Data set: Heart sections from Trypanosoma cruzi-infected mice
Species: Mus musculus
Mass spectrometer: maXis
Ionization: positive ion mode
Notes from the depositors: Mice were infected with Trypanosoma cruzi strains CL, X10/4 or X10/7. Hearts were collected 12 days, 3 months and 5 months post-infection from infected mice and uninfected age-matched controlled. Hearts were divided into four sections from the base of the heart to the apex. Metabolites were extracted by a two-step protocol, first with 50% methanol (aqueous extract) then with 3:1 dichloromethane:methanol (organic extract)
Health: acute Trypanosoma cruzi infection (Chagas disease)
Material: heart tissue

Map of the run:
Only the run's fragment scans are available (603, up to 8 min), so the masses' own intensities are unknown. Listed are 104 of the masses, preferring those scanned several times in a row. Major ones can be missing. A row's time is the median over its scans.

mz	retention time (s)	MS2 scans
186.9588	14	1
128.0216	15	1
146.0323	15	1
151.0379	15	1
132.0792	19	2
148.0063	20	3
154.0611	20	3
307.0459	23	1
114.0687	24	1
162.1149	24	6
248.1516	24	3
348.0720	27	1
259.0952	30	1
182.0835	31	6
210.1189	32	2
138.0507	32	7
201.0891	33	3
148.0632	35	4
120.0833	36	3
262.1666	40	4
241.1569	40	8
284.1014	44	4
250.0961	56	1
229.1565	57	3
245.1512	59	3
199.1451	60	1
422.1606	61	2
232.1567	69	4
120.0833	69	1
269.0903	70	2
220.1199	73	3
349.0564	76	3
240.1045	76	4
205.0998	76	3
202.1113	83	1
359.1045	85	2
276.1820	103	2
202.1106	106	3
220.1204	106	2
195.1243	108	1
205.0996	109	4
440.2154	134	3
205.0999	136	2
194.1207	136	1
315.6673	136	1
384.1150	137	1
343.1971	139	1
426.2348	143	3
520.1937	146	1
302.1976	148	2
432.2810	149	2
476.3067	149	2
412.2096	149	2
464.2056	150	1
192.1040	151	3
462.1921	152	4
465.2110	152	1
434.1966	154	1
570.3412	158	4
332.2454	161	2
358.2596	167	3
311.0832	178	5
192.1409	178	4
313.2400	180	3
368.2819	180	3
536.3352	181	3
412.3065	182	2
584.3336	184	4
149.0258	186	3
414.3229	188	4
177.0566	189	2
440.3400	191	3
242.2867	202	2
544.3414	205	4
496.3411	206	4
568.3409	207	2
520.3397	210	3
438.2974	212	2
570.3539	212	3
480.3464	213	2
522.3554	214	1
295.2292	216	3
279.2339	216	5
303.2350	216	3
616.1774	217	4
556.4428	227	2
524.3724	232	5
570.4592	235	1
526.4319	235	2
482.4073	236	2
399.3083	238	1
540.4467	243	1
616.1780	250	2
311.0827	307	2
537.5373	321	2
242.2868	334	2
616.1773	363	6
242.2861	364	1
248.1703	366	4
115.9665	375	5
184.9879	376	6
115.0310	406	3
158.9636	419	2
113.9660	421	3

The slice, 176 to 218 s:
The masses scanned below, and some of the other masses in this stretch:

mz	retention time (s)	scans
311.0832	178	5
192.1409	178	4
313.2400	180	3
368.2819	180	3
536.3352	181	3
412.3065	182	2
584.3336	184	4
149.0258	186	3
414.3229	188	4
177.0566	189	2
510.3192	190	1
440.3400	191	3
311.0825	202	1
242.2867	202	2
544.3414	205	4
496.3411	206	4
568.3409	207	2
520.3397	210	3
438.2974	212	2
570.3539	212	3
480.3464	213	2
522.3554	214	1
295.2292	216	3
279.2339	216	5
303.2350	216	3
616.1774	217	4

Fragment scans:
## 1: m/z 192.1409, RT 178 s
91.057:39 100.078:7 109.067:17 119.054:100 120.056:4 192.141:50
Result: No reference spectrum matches. Formula candidates: C9H22NOS+, score 0.35.

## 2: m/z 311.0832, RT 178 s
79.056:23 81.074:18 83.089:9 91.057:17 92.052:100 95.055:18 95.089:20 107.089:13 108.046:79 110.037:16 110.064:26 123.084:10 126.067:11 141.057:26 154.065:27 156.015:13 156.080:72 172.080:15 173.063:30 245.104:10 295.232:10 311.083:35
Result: [M+H]+ of C12H14N4O4S, probably Sulfadimethoxine, COc1cc(NS(=O)(=O)c2ccc(N)cc2)nc(OC)n1. Confidence 0.81. Class: Benzene and substituted derivatives.
Peaks:
91.057 C4H11S+
92.052 C3H10NS+
156.080 C11H10N+
173.063 C8H13O2S+
245.104 C12H13N4O2+ (H2O2S lost)
311.083 C12H15N4O4S+ (precursor)
Ranked candidates for C12H14N4O4S [M+H]+:
Sulfadimethoxine, COc1cc(NS(=O)(=O)c2ccc(N)cc2)nc(OC)n1: 0.81
sulphamoprine, COc1cc(OC)nc(NS(=O)(=O)c2ccc(N)cc2)n1: 0.09
not listed: 0.10

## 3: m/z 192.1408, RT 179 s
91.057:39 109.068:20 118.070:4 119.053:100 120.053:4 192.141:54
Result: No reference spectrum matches. Formula candidates: C9H22NOS+, score 0.33.

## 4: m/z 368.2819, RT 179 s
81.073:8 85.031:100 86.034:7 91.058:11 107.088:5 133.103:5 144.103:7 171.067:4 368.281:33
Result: Composition C21H38NO4+; not identified further. This scan alone may not settle the call. Much of the strong signal is not assigned to this ion.

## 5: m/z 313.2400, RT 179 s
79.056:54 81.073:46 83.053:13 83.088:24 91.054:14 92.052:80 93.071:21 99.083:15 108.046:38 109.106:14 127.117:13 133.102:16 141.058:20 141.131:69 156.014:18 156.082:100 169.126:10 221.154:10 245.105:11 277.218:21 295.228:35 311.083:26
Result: Composition C18H33O4+; not identified further. This scan alone may not settle the call. Much of the strong signal is not assigned to this ion.

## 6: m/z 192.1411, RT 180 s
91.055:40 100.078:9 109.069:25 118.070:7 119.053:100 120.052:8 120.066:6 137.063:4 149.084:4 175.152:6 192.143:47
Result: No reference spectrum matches. Formula candidates: C9H22NOS+, score 0.23.

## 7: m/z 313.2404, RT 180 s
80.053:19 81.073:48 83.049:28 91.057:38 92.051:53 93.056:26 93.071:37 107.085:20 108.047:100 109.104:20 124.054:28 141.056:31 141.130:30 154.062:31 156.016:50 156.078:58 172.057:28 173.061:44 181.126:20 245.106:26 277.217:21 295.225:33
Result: Composition C18H33O4+; not identified further. This scan alone may not settle the call. Much of the strong signal is not assigned to this ion.

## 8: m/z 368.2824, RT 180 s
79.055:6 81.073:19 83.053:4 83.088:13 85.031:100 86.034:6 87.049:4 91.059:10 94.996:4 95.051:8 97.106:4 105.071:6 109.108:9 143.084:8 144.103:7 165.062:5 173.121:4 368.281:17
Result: Composition C21H38NO4+; not identified further. This scan alone may not settle the call. Much of the strong signal is not assigned to this ion.

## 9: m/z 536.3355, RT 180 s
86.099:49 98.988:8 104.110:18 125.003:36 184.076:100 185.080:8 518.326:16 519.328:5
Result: C26H51NO8P+; most likely C26H50NO8P as [M+H]+. No structure assigned. Confidence 0.99.
Peaks:
184.076 C12H10NO+
518.326 C26H49NO7P+ (H2O lost)

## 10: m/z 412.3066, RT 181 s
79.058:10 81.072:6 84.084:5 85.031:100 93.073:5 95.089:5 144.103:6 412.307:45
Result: Composition C23H42NO5+; not identified further. This scan alone may not settle the call. Much of the strong signal is not assigned to this ion.

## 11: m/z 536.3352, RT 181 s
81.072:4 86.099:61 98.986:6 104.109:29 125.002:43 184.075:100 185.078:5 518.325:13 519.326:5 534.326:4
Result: Tentatively the lipid LPC 18:2;O (C26H50NO8P, [M+H]+). This scan alone may not settle the call. Confidence 0.89.
Peaks:
98.986 H4O4P+
184.075 C12H10NO+
518.325 C26H49NO7P+ (H2O lost)

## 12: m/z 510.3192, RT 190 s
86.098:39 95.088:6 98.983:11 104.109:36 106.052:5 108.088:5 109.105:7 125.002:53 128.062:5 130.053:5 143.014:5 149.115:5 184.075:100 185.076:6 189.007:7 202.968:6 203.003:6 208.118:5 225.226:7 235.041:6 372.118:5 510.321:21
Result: C24H48NO8P, [M+H]+: PC 16:0 or an isomer (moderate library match). Sum composition; the individual chains are not resolved.
Peaks:
86.098 C5H12N+
98.983 H4O4P+
510.321 C24H49NO8P+ (precursor)

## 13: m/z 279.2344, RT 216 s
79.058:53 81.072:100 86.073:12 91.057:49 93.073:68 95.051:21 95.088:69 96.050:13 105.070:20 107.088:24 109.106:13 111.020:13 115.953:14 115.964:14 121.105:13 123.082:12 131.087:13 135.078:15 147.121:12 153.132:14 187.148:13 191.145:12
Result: Composition C18H31O2+; not identified further. This scan alone may not settle the call. Much of the strong signal is not assigned to this ion.

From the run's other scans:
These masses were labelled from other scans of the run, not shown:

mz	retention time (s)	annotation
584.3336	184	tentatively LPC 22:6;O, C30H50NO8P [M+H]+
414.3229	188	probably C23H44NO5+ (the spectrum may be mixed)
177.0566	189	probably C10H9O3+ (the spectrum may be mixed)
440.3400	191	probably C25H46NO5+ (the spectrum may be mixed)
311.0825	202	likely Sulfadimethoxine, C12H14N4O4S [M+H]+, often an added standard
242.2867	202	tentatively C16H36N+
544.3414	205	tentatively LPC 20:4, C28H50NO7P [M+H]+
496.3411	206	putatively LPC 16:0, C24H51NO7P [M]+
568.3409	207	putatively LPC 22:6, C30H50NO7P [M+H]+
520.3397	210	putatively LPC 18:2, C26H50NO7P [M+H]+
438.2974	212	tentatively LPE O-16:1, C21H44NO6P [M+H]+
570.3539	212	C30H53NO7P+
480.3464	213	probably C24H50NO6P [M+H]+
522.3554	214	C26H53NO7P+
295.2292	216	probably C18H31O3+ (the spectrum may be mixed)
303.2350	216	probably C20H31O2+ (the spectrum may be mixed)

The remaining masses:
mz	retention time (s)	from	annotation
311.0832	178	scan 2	likely Sulfadimethoxine, C12H14N4O4S [M+H]+, often an added standard
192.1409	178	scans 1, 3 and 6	no label
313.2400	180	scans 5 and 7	probably C18H33O4+ (the spectrum may be mixed)
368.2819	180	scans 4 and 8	probably C21H38NO4+ (the spectrum may be mixed)
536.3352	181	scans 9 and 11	tentatively LPC 18:2;O, C26H50NO8P [M+H]+
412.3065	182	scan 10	probably C23H42NO5+ (the spectrum may be mixed)
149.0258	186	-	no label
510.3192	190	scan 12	tentatively PC 16:0 or an isomer, C24H48NO8P [M+H]+
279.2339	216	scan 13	probably C18H31O2+ (the spectrum may be mixed)
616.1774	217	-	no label